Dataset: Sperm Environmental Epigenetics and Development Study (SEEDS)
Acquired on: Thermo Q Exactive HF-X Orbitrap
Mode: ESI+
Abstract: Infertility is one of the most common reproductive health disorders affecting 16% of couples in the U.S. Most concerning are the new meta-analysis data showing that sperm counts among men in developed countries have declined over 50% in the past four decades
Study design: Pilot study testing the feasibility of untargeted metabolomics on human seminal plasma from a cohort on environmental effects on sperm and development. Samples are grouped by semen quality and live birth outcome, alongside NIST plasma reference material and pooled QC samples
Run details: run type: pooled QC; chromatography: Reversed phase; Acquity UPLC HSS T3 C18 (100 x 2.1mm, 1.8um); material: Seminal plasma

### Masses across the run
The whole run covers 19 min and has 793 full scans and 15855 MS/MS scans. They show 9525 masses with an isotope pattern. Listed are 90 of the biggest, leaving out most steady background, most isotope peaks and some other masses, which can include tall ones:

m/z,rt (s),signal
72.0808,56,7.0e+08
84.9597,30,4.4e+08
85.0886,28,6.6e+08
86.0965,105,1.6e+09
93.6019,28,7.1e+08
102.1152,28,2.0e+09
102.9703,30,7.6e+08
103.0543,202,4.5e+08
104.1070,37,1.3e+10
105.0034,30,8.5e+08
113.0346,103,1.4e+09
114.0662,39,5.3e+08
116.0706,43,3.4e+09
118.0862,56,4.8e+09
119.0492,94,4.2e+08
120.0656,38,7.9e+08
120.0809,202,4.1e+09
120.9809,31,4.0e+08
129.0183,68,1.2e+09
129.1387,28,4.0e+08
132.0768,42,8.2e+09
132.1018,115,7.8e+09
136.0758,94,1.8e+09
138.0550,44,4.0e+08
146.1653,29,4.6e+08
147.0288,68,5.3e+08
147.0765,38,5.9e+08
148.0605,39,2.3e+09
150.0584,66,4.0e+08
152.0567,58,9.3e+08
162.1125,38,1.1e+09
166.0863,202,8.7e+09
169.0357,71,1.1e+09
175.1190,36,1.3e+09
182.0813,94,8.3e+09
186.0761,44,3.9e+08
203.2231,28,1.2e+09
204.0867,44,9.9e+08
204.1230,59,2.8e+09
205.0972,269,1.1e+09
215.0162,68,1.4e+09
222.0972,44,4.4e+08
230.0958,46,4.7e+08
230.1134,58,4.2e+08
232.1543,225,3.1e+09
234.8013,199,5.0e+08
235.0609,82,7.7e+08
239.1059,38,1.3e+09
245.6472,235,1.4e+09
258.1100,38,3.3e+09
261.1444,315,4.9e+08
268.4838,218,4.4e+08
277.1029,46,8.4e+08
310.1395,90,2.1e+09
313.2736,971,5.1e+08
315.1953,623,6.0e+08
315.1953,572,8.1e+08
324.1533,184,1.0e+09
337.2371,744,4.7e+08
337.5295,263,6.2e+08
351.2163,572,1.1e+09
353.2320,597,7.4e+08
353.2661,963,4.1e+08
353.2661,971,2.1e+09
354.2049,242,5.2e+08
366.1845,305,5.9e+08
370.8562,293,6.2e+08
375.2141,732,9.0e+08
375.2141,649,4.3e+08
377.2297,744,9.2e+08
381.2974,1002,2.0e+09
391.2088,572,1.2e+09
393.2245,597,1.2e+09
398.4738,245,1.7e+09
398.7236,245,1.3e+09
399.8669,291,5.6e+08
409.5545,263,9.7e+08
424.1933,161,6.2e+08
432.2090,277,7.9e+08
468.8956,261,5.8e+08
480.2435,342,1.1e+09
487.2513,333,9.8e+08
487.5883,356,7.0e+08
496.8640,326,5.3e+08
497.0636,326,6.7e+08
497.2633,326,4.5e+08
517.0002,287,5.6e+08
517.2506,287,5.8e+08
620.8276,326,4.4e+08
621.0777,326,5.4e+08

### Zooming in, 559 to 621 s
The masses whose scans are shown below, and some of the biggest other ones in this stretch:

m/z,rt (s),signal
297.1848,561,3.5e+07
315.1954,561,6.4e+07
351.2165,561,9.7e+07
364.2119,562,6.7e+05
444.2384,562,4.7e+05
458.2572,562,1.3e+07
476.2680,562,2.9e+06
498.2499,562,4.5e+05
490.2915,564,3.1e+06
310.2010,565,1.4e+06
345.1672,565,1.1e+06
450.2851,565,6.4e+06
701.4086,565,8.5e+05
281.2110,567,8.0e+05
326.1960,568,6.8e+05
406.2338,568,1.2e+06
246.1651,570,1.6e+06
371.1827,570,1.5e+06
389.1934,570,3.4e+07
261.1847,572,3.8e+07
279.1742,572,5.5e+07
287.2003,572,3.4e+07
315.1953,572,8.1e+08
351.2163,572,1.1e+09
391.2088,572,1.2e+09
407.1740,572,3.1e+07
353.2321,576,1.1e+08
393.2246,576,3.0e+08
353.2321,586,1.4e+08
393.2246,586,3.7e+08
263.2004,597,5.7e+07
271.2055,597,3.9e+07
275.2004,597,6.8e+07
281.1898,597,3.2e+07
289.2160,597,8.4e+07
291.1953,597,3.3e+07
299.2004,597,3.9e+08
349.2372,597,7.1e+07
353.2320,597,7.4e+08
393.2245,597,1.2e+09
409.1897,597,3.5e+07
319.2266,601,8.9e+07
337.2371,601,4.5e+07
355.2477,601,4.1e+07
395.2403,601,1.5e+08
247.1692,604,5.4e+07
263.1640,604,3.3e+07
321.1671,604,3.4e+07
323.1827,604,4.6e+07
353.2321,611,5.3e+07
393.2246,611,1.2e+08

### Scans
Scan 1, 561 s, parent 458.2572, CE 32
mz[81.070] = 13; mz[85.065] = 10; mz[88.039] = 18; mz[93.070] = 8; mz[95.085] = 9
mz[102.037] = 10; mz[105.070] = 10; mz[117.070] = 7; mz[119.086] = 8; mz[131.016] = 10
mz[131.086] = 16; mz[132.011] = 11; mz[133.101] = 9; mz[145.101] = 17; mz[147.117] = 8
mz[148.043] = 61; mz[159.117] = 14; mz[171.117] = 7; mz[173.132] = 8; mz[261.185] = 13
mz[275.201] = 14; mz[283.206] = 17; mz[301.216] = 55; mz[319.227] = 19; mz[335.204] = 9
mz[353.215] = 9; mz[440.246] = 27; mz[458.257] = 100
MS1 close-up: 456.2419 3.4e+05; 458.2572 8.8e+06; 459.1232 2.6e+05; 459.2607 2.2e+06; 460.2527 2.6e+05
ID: Ion formula C23H40NO6S+; adduct and structure open.
Peaks:
458.257 C23H40NO6S+ (precursor)
440.246 C23H38NO5S+ (loss of H2O)
353.215 C20H33O3S+
335.204 C20H31O2S+
319.227 C20H31O3+
301.216 C20H29O2+
283.206 C20H27O+
275.201 C18H27O2+
261.185 C17H25O2+
173.132 C13H17+
171.117 C13H15+
159.117 C12H15+
148.043 C5H10NO2S+
147.117 C11H15+
145.101 C11H13+
133.101 C10H13+
132.011 C4H6NO2S+
131.086 C10H11+
131.016 C5H7O2S+
119.086 C9H11+
117.070 C9H9+
105.070 C8H9+
102.037 C4H8NS+
95.085 C7H11+
93.070 C7H9+
88.039 C3H6NO2+
85.065 C5H9O+
81.070 C6H9+

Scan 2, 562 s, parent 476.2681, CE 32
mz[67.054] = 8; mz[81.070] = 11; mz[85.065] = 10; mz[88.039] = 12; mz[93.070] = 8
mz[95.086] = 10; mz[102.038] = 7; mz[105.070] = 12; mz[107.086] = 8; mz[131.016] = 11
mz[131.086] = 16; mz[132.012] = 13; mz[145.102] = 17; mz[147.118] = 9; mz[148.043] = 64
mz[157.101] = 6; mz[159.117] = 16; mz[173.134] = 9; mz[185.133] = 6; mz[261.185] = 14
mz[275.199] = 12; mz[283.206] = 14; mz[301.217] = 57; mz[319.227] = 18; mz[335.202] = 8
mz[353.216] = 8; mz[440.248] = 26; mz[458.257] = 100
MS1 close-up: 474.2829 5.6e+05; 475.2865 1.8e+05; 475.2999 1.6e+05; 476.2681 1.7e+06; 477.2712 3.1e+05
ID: Ion C23H42NO7S+, likely [M+H]+ of C23H41NO7S; structure open. Likely class: Fatty Acyls.
Peaks:
458.257 C23H40NO6S+ (loss of H2O)
440.248 C23H38NO5S+ (loss of 2 H2O)
353.216 C20H33O3S+
319.227 C20H31O3+
301.217 C20H29O2+
283.206 C20H27O+
261.185 C17H25O2+
185.133 C14H17+
173.134 C13H17+
159.117 C12H15+
157.101 C12H13+
148.043 C5H10NO2S+
147.118 C11H15+
145.102 C11H13+
132.012 C4H6NO2S+
131.086 C10H11+
131.016 C5H7O2S+
107.086 C8H11+
105.070 C8H9+
102.038 C4H8NS+
95.086 C7H11+
93.070 C7H9+
88.039 C3H6NO2+
85.065 C5H9O+
81.070 C6H9+
67.054 C5H7+

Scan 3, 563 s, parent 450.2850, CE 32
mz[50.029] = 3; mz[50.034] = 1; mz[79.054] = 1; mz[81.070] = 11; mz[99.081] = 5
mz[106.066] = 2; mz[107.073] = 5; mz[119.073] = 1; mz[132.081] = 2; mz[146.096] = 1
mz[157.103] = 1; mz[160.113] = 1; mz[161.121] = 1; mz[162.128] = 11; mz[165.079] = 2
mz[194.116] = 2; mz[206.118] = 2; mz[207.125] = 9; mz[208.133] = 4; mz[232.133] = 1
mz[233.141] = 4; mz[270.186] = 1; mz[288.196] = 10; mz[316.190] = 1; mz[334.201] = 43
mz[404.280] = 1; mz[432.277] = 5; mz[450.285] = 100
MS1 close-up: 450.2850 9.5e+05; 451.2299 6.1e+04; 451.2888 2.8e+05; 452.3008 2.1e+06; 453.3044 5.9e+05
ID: Tentative composition C25H40NO6+.
Peaks:
450.285 C25H40NO6+ (precursor)
334.201 C19H28NO4+
288.196 C18H26NO2+
208.133 C12H18NO2+
207.125 C12H17NO2+•
162.128 C11H16N+
132.081 C9H10N+
107.073 C7H9N+•
99.081 C6H11O+
81.070 C6H9+

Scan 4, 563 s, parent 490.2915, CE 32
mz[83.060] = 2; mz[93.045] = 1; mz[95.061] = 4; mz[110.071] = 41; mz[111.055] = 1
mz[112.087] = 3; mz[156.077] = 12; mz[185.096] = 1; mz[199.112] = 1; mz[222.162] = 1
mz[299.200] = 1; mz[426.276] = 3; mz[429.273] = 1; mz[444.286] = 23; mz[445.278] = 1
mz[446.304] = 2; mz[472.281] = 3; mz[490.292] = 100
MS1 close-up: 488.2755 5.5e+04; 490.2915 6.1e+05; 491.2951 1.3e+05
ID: Ion C26H40N3O6+, likely [M+H]+ of C26H39N3O6; structure open. Likely class: Carboxylic acids and derivatives.
Peaks:
490.292 C26H40N3O6+ (precursor)
472.281 C26H38N3O5+ (loss of H2O)
444.286 C25H38N3O4+ (loss of CH2O2)
426.276 C25H36N3O3+ (loss of CH2O2 + H2O)
156.077 C6H10N3O2+
112.087 C5H10N3+
110.071 C5H8N3+
95.061 C5H7N2+
83.060 C4H7N2+
Candidates for C26H39N3O6 [M+H]+, with the chance of each:
O=C(CCCCCCC1C(=O)C=CC1C=CC(O)CCCCCO)NC(Cc1cnc[nH]1)C(=O)O (in silico), p=9%
CCCCCC(O)C=CC1C(O)CC(=O)C1CC=CCCCC(=O)NC(Cc1cnc[nH]1)C(=O)O (in silico), p=4%
none of these, p=87%

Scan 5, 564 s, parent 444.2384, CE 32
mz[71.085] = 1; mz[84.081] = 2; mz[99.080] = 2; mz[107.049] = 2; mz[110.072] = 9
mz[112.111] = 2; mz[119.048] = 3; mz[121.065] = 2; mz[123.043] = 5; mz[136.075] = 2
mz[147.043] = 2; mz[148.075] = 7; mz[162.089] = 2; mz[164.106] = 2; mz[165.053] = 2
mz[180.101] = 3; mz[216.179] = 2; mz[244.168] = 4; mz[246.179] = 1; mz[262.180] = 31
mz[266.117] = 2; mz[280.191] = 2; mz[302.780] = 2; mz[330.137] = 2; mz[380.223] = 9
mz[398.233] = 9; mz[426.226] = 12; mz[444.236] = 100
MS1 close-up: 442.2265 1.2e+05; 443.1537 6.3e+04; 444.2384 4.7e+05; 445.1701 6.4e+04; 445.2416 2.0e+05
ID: Ion C25H34NO6+, likely [M+H]+ of C25H33NO6; structure open.
Peaks:
444.236 C25H34NO6+ (precursor)
426.226 C25H32NO5+ (loss of H2O)
398.233 C24H32NO4+ (loss of CH2O2)
380.223 C24H30NO3+ (loss of CH2O2 + H2O)
280.191 C16H26NO3+
266.117 C17H16NO2+
262.180 C16H24NO2+
164.106 C10H14NO+
148.075 C9H10NO+
147.043 C9H7O2+
123.043 C7H7O2+
121.065 C8H9O+
107.049 C7H7O+
99.080 C6H11O+
84.081 C5H10N+
71.085 C5H11+

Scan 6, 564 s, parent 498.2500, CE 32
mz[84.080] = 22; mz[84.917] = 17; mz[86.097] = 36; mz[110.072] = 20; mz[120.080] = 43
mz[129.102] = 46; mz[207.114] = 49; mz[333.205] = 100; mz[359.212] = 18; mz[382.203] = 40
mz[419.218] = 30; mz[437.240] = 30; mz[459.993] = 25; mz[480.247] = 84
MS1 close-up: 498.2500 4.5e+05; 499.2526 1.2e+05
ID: Elutes with scan 2, and together they fit one molecule, C23H41NO7S, as [M+H]+ there and [M+Na]+ here. The ion is then C23H41NNaO7S+.
Peaks:
437.240 C21H36NNaO7+•
382.203 C18H33NNaO4S+
333.205 C18H30NaO4+
120.080 C8H10N+
86.097 C5H12N+
84.080 C5H10N+

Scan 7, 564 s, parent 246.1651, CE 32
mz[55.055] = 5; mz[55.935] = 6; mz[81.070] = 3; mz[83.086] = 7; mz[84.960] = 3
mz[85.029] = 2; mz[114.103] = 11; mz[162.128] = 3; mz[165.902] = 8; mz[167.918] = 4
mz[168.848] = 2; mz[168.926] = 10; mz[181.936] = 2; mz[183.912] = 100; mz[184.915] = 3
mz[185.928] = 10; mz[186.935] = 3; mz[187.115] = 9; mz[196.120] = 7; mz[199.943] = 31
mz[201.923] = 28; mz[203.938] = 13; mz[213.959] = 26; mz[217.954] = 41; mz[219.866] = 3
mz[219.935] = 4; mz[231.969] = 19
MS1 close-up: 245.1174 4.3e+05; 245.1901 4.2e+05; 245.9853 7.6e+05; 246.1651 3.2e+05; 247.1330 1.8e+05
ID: Fragments with one fitting formula: 114.103 C5H12N3+, 83.086 C6H11+. The spectrum may be mixed.

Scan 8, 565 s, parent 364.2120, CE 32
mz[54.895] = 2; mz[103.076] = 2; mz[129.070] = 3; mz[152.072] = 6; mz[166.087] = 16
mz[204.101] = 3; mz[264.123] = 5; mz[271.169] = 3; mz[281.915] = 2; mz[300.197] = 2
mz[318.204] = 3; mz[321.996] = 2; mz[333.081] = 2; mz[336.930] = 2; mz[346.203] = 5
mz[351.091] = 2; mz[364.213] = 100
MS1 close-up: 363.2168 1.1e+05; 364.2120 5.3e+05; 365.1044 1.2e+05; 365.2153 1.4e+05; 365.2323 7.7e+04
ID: Ion formula C20H30NO5+; adduct and structure open.
Peaks:
364.213 C20H30NO5+ (precursor)
271.169 C18H23O2+ (loss of C2H7NO3)
264.123 C14H18NO4+
204.101 C12H14NO2+
166.087 C9H12NO2+
152.072 C8H10NO2+
129.070 C10H9+
103.076 C5H11O2+

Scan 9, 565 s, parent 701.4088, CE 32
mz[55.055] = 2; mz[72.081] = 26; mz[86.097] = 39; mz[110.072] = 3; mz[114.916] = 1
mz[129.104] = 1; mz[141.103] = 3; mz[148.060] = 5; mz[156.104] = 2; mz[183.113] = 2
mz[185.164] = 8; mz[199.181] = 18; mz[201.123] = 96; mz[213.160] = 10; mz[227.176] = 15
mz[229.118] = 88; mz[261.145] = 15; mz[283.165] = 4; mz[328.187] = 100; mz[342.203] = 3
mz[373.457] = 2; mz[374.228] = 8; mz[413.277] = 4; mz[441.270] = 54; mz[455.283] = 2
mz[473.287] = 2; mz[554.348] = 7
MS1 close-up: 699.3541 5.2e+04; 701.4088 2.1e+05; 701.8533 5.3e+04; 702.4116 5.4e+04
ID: Ion C32H57N6O11+, likely [M+H]+ of C32H56N6O11; structure open. Likely class: Carboxylic acids and derivatives.
Peaks:
413.277 C20H37N4O5+
374.228 C17H32N3O6+
328.187 C15H26N3O5+
283.165 C14H23N2O4+
261.145 C11H21N2O5+
229.118 C10H17N2O4+
227.176 C12H23N2O2+
213.160 C11H21N2O2+
201.123 C9H17N2O3+
199.181 C11H23N2O+
148.060 C5H10NO4+
86.097 C5H12N+
72.081 C4H10N+

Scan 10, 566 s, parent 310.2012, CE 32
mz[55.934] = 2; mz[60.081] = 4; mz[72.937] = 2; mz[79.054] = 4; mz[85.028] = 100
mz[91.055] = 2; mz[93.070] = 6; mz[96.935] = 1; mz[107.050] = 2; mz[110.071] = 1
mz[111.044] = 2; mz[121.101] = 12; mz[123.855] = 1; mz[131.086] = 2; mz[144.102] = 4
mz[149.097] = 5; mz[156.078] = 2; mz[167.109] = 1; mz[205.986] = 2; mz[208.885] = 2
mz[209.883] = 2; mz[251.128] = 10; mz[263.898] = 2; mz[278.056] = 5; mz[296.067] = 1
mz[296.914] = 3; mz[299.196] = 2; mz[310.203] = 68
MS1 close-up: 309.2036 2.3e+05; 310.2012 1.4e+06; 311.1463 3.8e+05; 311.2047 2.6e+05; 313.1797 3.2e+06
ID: Lipid: CAR 10:3 (C17H27NO4, [M+H]+). The chain is known only by its carbons and double bonds.
Peaks:
310.203 C17H28NO4+ (precursor)
251.128 C14H19O4+ (loss of C3H9N)
149.097 C10H13O+
144.102 C7H14NO2+
121.101 C9H13+
93.070 C7H9+
85.028 C4H5O2+

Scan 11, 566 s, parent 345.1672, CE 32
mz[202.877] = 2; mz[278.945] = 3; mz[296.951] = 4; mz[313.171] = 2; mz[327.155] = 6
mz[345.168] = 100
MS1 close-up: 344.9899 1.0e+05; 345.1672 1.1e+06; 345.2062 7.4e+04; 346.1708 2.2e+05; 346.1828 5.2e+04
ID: Ion formula C18H26NaO5+; adduct and structure open. A better scan would help confirm this.

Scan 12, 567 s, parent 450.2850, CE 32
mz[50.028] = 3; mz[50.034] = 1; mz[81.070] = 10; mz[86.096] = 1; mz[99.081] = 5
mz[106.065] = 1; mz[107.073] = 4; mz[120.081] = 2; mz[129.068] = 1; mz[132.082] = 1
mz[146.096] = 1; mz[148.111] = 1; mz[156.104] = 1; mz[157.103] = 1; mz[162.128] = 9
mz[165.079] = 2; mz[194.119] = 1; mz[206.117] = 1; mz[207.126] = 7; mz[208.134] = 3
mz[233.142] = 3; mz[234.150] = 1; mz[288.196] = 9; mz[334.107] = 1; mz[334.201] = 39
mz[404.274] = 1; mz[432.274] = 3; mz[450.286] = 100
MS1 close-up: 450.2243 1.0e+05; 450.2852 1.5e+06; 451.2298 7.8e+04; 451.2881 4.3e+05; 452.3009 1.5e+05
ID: Tentative composition C25H40NO6+.
Peaks:
450.286 C25H40NO6+ (precursor)
432.274 C25H38NO5+ (loss of H2O)
334.201 C19H28NO4+
288.196 C18H26NO2+
208.134 C12H18NO2+
207.126 C12H17NO2+•
162.128 C11H16N+
120.081 C8H10N+
99.081 C6H11O+
81.070 C6H9+

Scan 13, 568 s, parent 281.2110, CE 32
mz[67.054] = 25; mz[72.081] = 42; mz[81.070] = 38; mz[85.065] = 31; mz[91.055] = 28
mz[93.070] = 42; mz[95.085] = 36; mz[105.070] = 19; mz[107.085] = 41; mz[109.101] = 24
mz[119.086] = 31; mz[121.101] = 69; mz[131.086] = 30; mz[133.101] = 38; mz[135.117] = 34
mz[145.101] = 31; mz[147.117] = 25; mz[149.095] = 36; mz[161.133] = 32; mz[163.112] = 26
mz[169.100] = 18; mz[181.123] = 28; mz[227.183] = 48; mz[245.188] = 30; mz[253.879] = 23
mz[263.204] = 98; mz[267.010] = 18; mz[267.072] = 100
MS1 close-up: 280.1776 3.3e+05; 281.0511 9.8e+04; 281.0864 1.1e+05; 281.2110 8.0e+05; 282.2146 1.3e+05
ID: Ion C17H29O3+, likely [M+H]+ of C17H28O3; structure open.
Peaks:
181.123 C11H17O2+
163.112 C11H15O+
161.133 C12H17+
147.117 C11H15+
145.101 C11H13+
135.117 C10H15+
133.101 C10H13+
131.086 C10H11+
121.101 C9H13+
119.086 C9H11+
109.101 C8H13+
107.085 C8H11+
105.070 C8H9+
95.085 C7H11+
93.070 C7H9+
91.055 C7H7+
85.065 C5H9O+
81.070 C6H9+
67.054 C5H7+

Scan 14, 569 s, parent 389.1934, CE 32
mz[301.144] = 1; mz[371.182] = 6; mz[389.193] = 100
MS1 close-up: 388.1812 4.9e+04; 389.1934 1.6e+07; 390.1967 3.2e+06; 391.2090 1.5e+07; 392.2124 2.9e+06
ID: Ion C20H30NaO6+, likely [M+Na]+ of C20H30O6; structure open.
Peaks:
389.193 C20H30NaO6+ (precursor)
371.182 C20H28NaO5+ (loss of H2O)
301.144 C18H21O4+

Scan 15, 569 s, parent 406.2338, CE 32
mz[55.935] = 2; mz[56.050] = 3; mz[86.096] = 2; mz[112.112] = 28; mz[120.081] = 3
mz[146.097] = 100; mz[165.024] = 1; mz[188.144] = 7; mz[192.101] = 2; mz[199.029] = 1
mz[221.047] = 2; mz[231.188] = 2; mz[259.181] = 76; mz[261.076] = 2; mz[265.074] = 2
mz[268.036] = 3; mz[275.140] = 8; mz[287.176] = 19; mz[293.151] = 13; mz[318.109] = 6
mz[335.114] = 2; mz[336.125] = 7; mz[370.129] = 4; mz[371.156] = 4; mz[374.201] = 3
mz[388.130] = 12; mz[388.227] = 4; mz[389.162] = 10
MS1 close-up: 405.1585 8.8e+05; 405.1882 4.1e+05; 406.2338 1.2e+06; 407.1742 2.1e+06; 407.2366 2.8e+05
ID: Tentative composition C21H32N3O5+.
Peaks:
287.176 C17H23N2O2+
275.140 C15H19N2O3+
259.181 C16H23N2O+
188.144 C13H18N+
146.097 C10H12N+
112.112 C7H14N+

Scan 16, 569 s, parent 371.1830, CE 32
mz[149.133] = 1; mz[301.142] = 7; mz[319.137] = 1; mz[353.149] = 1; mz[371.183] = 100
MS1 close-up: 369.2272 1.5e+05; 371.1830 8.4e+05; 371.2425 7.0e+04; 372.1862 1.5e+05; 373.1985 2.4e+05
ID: Elutes with scan 14, which has this ion among its fragments, so it may be a piece formed before the scan. Without that clue: Tentative composition C20H28NaO5+.
Peaks:
371.183 C20H28NaO5+ (precursor)
301.142 C16H22NaO4+ (loss of C4H6O)
149.133 C11H17+

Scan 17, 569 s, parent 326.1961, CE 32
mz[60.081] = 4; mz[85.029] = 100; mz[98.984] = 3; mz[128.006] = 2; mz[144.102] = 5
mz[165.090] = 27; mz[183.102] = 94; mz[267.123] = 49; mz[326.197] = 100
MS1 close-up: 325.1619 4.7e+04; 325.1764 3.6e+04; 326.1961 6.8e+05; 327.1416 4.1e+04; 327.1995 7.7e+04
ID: acylcarnitine; CAR 10:3;O; C17H27NO5; [M+H]+. Only the carbons, unsaturation and extra oxygens of the chain are known.
Peaks:
326.197 C17H28NO5+ (precursor)
267.123 C14H19O5+ (loss of C3H9N)
183.102 C10H15O3+
165.090 C10H13O2+
144.102 C7H14NO2+
85.029 C4H5O2+

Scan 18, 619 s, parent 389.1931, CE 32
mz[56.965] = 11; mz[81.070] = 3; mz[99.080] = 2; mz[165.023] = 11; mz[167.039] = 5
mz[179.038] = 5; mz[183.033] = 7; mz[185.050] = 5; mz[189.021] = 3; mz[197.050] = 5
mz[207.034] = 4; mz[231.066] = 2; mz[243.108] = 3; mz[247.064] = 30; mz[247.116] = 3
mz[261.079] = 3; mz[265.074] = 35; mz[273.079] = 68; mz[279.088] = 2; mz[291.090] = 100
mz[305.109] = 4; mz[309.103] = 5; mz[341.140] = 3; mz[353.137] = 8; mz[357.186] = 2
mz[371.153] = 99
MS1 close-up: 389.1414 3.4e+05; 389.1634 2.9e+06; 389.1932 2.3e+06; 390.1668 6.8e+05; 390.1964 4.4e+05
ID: Tentative composition C20H30NaO6+. A better scan would help confirm this. The spectrum may be mixed.

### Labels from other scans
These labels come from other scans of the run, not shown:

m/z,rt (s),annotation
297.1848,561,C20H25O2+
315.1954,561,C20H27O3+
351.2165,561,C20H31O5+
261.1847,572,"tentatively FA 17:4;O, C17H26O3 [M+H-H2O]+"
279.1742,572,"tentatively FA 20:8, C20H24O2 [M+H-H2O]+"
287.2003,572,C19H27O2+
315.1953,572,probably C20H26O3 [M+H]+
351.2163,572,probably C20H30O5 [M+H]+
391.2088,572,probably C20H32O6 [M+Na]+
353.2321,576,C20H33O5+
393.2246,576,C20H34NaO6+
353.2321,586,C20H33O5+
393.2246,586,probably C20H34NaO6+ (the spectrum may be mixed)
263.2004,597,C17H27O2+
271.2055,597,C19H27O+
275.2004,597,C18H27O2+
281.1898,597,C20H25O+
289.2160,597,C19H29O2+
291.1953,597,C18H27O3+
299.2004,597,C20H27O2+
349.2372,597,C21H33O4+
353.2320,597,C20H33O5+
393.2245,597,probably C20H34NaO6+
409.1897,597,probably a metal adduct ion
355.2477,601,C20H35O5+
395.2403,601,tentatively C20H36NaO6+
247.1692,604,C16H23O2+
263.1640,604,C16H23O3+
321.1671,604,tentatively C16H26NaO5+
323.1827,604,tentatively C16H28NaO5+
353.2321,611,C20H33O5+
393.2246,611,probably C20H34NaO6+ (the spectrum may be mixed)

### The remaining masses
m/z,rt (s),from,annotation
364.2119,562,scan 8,C20H30NO5+
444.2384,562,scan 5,probably C25H33NO6 [M+H]+
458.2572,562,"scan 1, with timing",probably [M+H-H2O]+ of the molecule that gives 476.2680 (C23H41NO7S)
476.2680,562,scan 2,probably C23H41NO7S [M+H]+
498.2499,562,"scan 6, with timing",probably [M+Na]+ of the molecule that gives 476.2680 (C23H41NO7S)
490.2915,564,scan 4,probably C26H39N3O6 [M+H]+
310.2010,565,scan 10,"CAR 10:3, C17H27NO4 [M+H]+"
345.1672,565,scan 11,probably C18H26NaO5+
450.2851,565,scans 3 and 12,tentatively C25H40NO6+
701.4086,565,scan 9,probably C32H56N6O11 [M+H]+
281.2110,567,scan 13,probably C17H28O3 [M+H]+
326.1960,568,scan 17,"CAR 10:3;O, C17H27NO5 [M+H]+"
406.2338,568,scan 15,tentatively C21H32N3O5+
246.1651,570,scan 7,no label
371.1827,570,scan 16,tentatively C20H28NaO5+
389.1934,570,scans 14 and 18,probably C20H30O6 [M+Na]+
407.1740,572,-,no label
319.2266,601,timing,probably [M+H-2H2O]+ of the molecule that gives 355.2477 (C20H34O5)
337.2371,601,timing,probably [M+H-H2O]+ of the molecule that gives 355.2477 (C20H34O5)

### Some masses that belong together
- At 562 s, 3 masses probably come from one molecule, C23H41NO7S: 476.2680 [M+H]+, 498.2499 [M+Na]+ and 458.2572 [M+H-H2O]+.
- At 601 s, 3 masses probably come from one molecule, C20H34O5: 355.2477 [M+H]+, 337.2371 [M+H-H2O]+ and 319.2266 [M+H-2H2O]+.